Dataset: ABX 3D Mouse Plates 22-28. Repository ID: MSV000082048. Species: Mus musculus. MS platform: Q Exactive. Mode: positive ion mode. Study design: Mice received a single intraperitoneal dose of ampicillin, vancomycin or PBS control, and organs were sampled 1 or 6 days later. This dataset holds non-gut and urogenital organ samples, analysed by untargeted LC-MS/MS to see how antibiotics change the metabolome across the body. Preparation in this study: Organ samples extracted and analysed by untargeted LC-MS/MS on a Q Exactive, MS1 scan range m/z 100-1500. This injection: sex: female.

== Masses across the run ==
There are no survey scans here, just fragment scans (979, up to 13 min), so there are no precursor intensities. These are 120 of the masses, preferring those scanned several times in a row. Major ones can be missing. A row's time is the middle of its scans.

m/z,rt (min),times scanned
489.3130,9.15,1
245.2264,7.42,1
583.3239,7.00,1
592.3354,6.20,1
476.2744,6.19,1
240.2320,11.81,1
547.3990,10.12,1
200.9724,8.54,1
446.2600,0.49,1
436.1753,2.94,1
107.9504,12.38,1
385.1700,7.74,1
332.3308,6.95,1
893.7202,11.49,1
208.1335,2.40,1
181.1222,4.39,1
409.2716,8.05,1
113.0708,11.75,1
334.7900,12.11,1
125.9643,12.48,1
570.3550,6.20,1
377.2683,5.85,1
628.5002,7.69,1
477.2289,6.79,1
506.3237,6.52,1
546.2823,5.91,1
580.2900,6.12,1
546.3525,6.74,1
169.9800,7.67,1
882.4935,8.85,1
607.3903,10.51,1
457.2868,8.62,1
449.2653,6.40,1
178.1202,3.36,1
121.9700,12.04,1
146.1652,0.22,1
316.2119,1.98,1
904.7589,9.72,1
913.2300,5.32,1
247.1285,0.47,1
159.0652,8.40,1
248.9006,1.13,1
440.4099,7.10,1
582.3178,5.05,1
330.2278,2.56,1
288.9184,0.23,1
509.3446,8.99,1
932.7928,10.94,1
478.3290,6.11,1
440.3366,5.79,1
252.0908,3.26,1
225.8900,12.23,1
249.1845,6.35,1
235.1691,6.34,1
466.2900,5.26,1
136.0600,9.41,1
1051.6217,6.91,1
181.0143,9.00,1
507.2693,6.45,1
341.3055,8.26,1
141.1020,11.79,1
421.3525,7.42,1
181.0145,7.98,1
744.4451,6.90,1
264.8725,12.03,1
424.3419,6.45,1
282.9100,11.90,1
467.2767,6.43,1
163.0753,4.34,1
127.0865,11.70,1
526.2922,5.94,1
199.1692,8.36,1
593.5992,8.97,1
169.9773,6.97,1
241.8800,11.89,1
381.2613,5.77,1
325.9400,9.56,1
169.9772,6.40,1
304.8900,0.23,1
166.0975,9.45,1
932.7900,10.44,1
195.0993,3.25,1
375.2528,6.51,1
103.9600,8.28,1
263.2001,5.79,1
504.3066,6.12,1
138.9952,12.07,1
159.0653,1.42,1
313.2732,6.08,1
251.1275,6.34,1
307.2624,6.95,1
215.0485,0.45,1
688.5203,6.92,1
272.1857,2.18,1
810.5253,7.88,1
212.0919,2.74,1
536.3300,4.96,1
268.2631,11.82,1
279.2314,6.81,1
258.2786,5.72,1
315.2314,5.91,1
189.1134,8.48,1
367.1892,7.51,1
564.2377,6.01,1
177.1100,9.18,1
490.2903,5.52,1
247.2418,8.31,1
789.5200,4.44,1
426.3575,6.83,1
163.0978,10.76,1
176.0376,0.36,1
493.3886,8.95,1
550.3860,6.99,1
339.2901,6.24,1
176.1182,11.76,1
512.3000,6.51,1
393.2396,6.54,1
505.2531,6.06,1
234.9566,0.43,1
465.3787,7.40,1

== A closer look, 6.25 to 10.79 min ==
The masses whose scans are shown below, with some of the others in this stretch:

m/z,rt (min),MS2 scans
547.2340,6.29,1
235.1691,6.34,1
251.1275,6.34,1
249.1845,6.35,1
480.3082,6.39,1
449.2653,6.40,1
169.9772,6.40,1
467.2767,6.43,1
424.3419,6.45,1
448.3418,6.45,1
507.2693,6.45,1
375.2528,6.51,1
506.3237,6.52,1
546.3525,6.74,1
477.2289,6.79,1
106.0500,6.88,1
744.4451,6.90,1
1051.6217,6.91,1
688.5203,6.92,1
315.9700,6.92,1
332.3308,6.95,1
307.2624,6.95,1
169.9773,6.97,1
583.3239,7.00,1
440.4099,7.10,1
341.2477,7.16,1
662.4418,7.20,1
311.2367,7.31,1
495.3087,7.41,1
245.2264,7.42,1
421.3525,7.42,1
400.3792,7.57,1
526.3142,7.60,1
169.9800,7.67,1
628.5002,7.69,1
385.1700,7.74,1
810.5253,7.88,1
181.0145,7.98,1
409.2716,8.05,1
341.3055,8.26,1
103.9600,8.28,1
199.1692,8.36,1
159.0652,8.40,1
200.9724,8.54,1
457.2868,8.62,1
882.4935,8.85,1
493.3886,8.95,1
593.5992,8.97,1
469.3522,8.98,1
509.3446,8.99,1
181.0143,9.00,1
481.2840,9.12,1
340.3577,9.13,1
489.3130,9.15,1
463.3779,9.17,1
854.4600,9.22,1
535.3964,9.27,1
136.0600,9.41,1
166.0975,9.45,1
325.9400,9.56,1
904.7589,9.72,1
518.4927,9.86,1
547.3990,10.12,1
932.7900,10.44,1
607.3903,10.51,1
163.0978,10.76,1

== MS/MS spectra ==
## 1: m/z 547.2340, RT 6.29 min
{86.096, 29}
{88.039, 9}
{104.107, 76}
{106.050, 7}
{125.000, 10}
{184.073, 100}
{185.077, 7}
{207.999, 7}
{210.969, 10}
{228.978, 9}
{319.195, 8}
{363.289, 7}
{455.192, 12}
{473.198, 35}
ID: Low-mass fragments fit 106.050 C3H8NO3+, 104.107 C5H14NO+, 88.039 C3H6NO2+, 86.096 C5H12N+. No confident formula. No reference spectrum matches.

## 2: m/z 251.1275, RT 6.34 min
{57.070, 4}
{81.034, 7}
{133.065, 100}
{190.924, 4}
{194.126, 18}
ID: C14H19O4+; most likely C14H18O4 as [M+H]+. No structure assigned. (p = 0.95). Likely class: Benzene and substituted derivatives.
Peaks: 57.070 = C4H9+ loss of C10H10O4; 81.034 = C5H5O+ loss of C9H14O3; 133.065 = C9H9O+ loss of C5H10O3

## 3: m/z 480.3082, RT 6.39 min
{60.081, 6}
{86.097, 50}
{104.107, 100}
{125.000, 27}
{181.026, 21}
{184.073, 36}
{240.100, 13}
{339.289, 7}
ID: The ion is C23H47NO7P+. (p = 1.00).
Peaks: 60.081 = C3H10N+; 86.097 = C5H12N+; 104.107 = C5H14NO+; 125.000 = C2H6O4P+; 181.026 = C5H10O5P+; 184.073 = C5H15NO4P+; 240.100 = C8H19NO5P+; 339.289 = C21H39O3+ loss of C2H8NO4P

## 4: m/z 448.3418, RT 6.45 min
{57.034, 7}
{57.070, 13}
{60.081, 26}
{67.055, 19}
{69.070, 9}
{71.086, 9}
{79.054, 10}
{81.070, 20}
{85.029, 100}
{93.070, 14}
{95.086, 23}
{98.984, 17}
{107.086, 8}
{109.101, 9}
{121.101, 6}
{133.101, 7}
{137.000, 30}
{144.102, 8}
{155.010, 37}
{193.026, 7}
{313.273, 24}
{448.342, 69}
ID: The ion is C27H46NO4+. (p = 1.00).
Peaks: 57.034 = C3H5O+; 57.070 = C4H9+; 60.081 = C3H10N+; 67.055 = C5H7+; 69.070 = C5H9+; 71.086 = C5H11+; 79.054 = C6H7+; 81.070 = C6H9+; 85.029 = C4H5O2+; 93.070 = C7H9+; 95.086 = C7H11+; 107.086 = C8H11+; 109.101 = C8H13+; 121.101 = C9H13+; 133.101 = C10H13+; 144.102 = C7H14NO2+; 313.273 = C19H37O3+ loss of C8H9NO; 448.342 = precursor

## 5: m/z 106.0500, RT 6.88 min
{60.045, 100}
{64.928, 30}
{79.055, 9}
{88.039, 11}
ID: Likely SERINE, NC(CO)C(=O)O (C3H7NO3, [M+H]+). (p = 0.82).
Candidates for C3H7NO3 [M+H]+, with the chance of each: SERINE, NC(CO)C(=O)O, p=0.82; something else, p=0.18
Peaks: 60.045 = C2H6NO+ loss of CH2O2; 88.039 = C3H6NO2+ loss of H2O

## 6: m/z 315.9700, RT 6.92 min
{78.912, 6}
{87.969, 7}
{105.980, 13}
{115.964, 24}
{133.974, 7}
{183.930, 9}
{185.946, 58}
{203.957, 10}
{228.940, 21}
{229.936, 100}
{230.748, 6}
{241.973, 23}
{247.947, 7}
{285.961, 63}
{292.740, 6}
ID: Likely inorganic or metal-containing ion. (p = 0.80)

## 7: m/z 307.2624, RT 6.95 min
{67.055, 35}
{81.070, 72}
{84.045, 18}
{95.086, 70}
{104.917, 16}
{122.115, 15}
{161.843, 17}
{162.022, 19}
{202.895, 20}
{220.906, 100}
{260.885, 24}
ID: Tentative composition C20H35O2+.

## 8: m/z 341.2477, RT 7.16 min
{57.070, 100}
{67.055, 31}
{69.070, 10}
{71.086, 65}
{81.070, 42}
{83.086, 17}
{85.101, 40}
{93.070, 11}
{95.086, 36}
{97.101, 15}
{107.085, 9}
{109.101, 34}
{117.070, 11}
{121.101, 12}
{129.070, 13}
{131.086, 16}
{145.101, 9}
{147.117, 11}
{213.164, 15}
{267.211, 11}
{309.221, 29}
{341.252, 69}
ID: Tentative composition C23H33O2+. (p = 0.57).
Peaks: 57.070 = C4H9+; 67.055 = C5H7+; 69.070 = C5H9+; 71.086 = C5H11+; 81.070 = C6H9+; 83.086 = C6H11+; 85.101 = C6H13+; 93.070 = C7H9+; 95.086 = C7H11+; 97.101 = C7H13+; 107.085 = C8H11+; 109.101 = C8H13+; 117.070 = C9H9+; 121.101 = C9H13+; 129.070 = C10H9+; 131.086 = C10H11+; 145.101 = C11H13+ loss of C12H20O2; 147.117 = C11H15+ loss of C12H18O2; 213.164 = C16H21+ loss of C7H12O2; 267.211 = C20H27+ loss of C3H6O2; 309.221 = C22H29O+ loss of CH4O; 341.252 = precursor

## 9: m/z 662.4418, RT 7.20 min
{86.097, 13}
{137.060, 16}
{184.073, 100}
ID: Tentatively the lipid PS O-28:2 (C34H64NO9P, [M+H]+). A better scan would help confirm this. (p = 0.59).
Peaks: 86.097 = C5H12N+; 137.060 = C8H9O2+; 184.073 = C5H15NO4P+

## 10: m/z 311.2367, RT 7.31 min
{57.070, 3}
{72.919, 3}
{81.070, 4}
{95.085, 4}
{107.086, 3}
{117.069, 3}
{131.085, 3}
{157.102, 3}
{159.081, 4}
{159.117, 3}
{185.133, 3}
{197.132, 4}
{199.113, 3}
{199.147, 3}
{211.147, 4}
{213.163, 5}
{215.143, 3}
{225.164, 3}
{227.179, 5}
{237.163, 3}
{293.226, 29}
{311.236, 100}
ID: The ion is C22H31O+. (p = 1.00). Likely class: Fatty Acyls.
Peaks: 57.070 = C4H9+; 81.070 = C6H9+; 95.085 = C7H11+; 107.086 = C8H11+; 117.069 = C9H9+ loss of C13H22O; 131.085 = C10H11+ loss of C12H20O; 157.102 = C12H13+ loss of C10H18O; 159.081 = C11H11O+ loss of C11H20; 159.117 = C12H15+ loss of C10H16O; 185.133 = C14H17+ loss of C8H14O; 197.132 = C15H17+ loss of C7H14O; 199.113 = C14H15O+ loss of C8H16; 213.163 = C16H21+ loss of C6H10O; 215.143 = C15H19O+ loss of C7H12; 225.164 = C17H21+ loss of C5H10O; 227.179 = C17H23+ loss of C5H8O; 237.163 = C18H21+ loss of C4H10O; 293.226 = C22H29+ loss of H2O; 311.236 = precursor

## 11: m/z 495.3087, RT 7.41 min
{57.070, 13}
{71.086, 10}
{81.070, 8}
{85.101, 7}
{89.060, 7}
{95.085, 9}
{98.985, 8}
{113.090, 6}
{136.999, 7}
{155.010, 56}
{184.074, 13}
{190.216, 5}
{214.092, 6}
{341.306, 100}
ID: The ion is C24H48O8P+. (p = 0.93).
Peaks: 57.070 = C4H9+; 71.086 = C5H11+; 81.070 = C6H9+; 85.101 = C6H13+; 89.060 = C4H9O2+; 95.085 = C7H11+; 98.985 = H4O4P+; 155.010 = C3H8O5P+; 341.306 = C21H41O3+ loss of C3H7O5P

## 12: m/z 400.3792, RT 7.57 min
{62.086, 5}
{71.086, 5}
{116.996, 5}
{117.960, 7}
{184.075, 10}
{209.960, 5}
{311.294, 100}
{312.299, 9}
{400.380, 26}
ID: The ion is C24H50NO3+. (p = 0.99).
Candidates for C24H50NO3 [M]+, with the chance of each: 2-hydroxyethyl-dimethyl-(2-octadecanoyloxyethyl)azanium, CCCCCCCCCCCCCCCCCC(=O)OCC[N+](C)(C)CCO, p=0.40; something else, p=0.60
Peaks: 71.086 = C5H11+; 311.294 = C20H39O2+ loss of C4H11NO; 400.380 = precursor

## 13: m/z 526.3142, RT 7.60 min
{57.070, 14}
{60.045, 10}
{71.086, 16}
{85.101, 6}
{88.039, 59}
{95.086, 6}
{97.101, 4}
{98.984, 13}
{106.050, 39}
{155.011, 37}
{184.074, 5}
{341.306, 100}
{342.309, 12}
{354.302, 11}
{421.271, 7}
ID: C24H48NO9P, [M+H]+: LPS 18:0 or an isomer (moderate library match).
Peaks: 95.086 = C7H11+; 97.101 = C7H13+; 98.984 = H4O4P+; 106.050 = C3H8NO3+; 155.011 = C3H8O5P+; 341.306 = C21H41O3+ loss of C3H8NO6P; 354.302 = C21H40NO3+ loss of C3H9O6P; 421.271 = C21H42O6P+ loss of C3H7NO3

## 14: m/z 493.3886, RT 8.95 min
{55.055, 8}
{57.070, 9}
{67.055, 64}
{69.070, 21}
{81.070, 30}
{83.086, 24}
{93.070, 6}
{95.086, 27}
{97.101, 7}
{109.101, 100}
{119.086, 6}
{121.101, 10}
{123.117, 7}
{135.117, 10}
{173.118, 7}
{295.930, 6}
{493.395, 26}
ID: The ion is C30H53O5+. (p = 0.92).
Peaks: 55.055 = C4H7+; 57.070 = C4H9+; 67.055 = C5H7+; 69.070 = C5H9+; 81.070 = C6H9+; 83.086 = C6H11+; 93.070 = C7H9+; 95.086 = C7H11+; 97.101 = C7H13+; 109.101 = C8H13+; 119.086 = C9H11+; 121.101 = C9H13+; 123.117 = C9H15+; 135.117 = C10H15+; 173.118 = C9H17O3+; 493.395 = precursor

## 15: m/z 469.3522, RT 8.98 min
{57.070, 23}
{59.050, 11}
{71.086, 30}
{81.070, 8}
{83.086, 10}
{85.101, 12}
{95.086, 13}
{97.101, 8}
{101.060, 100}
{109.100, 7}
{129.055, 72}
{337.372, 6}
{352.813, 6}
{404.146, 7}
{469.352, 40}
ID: Ion C27H49O6+; neutral C27H48O6, RDBE 4; structure open.
Peaks: 57.070 = C4H9+; 59.050 = C3H7O+; 71.086 = C5H11+; 81.070 = C6H9+; 83.086 = C6H11+; 85.101 = C6H13+; 95.086 = C7H11+; 97.101 = C7H13+; 101.060 = C5H9O2+; 109.100 = C8H13+; 129.055 = C6H9O3+; 469.352 = precursor

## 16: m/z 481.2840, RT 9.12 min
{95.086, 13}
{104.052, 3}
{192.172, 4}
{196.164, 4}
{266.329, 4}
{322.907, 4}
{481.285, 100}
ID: The ion is C28H43NaO3P+. This ion alone may not settle the call.

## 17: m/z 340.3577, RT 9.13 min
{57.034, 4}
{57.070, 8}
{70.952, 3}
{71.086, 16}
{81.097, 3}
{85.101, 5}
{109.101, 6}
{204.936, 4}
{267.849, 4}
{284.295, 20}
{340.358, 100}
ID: Tentative composition C22H46NO+. (p = 0.89).
Candidates for C22H45NO [M+H]+, with the chance of each: Docosanamide, CCCCCCCCCCCCCCCCCCCCCC(N)=O, p=0.16; N-butyloctadecanamide, CCCCCCCCCCCCCCCCCC(=O)NCCCC, p=0.14; something else, p=0.70
Peaks: 57.034 = C3H5O+; 57.070 = C4H9+; 71.086 = C5H11+; 85.101 = C6H13+; 109.101 = C8H13+; 284.295 = C18H38NO+ loss of C4H8; 340.358 = precursor

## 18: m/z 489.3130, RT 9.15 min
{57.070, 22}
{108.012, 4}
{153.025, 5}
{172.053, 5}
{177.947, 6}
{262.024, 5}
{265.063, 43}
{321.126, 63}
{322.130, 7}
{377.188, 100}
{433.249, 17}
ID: C29H46O4P+; most likely C29H45O4P as [M+H]+. No structure assigned. (p = 0.95).
Peaks: 57.070 = C4H9+; 265.063 = C13H14O4P+; 321.126 = C17H22O4P+ loss of C12H24; 377.188 = C21H30O4P+ loss of C8H16; 433.249 = C25H38O4P+ loss of C4H8

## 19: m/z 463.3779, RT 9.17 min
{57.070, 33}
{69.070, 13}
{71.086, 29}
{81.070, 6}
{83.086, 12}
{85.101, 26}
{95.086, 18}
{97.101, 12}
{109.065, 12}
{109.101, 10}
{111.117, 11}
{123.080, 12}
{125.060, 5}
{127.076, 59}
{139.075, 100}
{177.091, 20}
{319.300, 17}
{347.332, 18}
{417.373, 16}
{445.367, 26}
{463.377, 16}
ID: The ion is C29H51O4+. (p = 0.98).
Peaks: 57.070 = C4H9+; 69.070 = C5H9+; 71.086 = C5H11+; 81.070 = C6H9+; 83.086 = C6H11+; 85.101 = C6H13+; 95.086 = C7H11+; 97.101 = C7H13+; 109.065 = C7H9O+; 109.101 = C8H13+; 111.117 = C8H15+; 123.080 = C8H11O+; 125.060 = C7H9O2+; 127.076 = C7H11O2+; 139.075 = C8H11O2+; 177.091 = C11H13O2+; 319.300 = C22H39O+ loss of C7H12O3; 347.332 = C24H43O+ loss of C5H8O3; 417.373 = C28H49O2+ loss of CH2O2; 445.367 = C29H49O3+ loss of H2O; 463.377 = precursor

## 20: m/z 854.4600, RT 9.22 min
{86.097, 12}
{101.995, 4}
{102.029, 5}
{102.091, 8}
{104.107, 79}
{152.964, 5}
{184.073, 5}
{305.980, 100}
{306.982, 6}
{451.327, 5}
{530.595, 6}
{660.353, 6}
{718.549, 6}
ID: Low-mass fragments fit 104.107 C5H14NO+, 102.091 C5H12NO+, 86.097 C5H12N+. No confident formula. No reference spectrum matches.

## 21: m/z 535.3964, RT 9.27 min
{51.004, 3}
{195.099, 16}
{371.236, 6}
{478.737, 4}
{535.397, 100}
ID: Tentative composition C30H56NaO6+. (p = 0.84).
Peaks: 195.099 = C9H16NaO3+; 535.397 = precursor

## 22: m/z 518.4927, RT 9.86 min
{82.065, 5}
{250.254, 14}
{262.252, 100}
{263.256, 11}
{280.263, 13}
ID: The ion is C34H64NO2+. (p = 1.00).
Peaks: 82.065 = C5H8N+; 250.254 = C17H32N+; 262.252 = C18H32N+; 280.263 = C18H34NO+

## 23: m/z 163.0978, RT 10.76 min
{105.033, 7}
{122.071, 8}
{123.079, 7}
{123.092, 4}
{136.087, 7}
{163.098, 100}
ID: The ion is C8H11N4+. (p = 1.00).
Peaks: 122.071 = C6H8N3+ loss of C2H3N; 123.079 = C6H9N3+•; 123.092 = C7H11N2+ loss of CN2; 136.087 = C7H10N3+ loss of HCN; 163.098 = precursor

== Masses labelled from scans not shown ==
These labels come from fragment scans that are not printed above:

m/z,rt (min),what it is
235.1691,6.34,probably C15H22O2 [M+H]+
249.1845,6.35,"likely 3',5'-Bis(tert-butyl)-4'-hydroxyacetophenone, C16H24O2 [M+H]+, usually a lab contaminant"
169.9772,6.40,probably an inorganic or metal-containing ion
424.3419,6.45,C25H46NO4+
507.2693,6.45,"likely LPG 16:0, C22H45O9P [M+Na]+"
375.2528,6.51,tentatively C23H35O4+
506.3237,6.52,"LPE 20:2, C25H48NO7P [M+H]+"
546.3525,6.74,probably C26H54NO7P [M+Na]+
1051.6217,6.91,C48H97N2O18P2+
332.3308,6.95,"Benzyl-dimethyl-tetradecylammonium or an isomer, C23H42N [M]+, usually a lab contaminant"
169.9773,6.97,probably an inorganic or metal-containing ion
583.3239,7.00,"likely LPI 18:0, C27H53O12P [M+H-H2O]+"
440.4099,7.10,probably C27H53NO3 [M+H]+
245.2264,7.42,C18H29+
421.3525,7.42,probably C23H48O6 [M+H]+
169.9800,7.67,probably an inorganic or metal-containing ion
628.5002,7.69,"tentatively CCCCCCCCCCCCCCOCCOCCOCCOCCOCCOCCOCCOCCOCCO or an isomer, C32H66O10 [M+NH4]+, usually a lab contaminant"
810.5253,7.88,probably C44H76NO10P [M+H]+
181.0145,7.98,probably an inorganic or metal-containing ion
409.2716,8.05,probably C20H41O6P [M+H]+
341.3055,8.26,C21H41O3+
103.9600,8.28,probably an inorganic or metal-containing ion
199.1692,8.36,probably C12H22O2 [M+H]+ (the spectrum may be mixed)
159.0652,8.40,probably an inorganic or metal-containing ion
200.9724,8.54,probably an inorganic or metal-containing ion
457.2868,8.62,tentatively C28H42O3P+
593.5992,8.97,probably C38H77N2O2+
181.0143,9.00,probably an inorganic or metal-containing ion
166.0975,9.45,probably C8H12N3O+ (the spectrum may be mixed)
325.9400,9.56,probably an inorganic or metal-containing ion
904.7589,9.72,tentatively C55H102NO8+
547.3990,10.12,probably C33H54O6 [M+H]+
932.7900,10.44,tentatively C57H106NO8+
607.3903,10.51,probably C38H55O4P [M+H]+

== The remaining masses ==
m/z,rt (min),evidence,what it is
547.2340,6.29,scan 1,unknown
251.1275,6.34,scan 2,probably C14H18O4 [M+H]+
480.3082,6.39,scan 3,C23H47NO7P+
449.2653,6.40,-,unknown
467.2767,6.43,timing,probably [M+H-H2O]+ of the molecule that gives 507.2693 (likely LPG 16:0)
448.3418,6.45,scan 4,C27H46NO4+
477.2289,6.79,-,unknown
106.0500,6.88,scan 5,"likely SERINE, C3H7NO3 [M+H]+"
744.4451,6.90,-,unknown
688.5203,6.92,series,"likely a PEG-type polymer or detergent, in a series with steps of C2H4O"
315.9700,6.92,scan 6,probably an inorganic or metal-containing ion
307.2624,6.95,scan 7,tentatively C20H35O2+
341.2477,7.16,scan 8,tentatively C23H33O2+
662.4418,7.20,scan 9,"tentatively PS O-28:2, C34H64NO9P [M+H]+"
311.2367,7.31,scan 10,C22H31O+
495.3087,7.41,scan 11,C24H48O8P+
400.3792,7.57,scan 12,C24H50NO3+
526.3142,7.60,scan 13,"tentatively LPS 18:0 or an isomer, C24H48NO9P [M+H]+"
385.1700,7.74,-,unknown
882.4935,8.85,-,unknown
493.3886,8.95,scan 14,C30H53O5+
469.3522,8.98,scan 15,C27H49O6+
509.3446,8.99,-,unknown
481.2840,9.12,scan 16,probably C28H43NaO3P+
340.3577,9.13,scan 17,tentatively C22H46NO+
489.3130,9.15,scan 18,probably C29H45O4P [M+H]+
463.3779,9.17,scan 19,C29H51O4+
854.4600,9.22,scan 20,unknown
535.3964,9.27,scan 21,tentatively C30H56NaO6+
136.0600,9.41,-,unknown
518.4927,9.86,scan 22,C34H64NO2+
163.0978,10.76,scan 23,C8H11N4+

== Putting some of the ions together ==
- At 6.45 min, 2 masses probably come from one molecule, likely LPG 16:0 (C22H45O9P): 507.2693 [M+Na]+ and 467.2767 [M+H-H2O]+.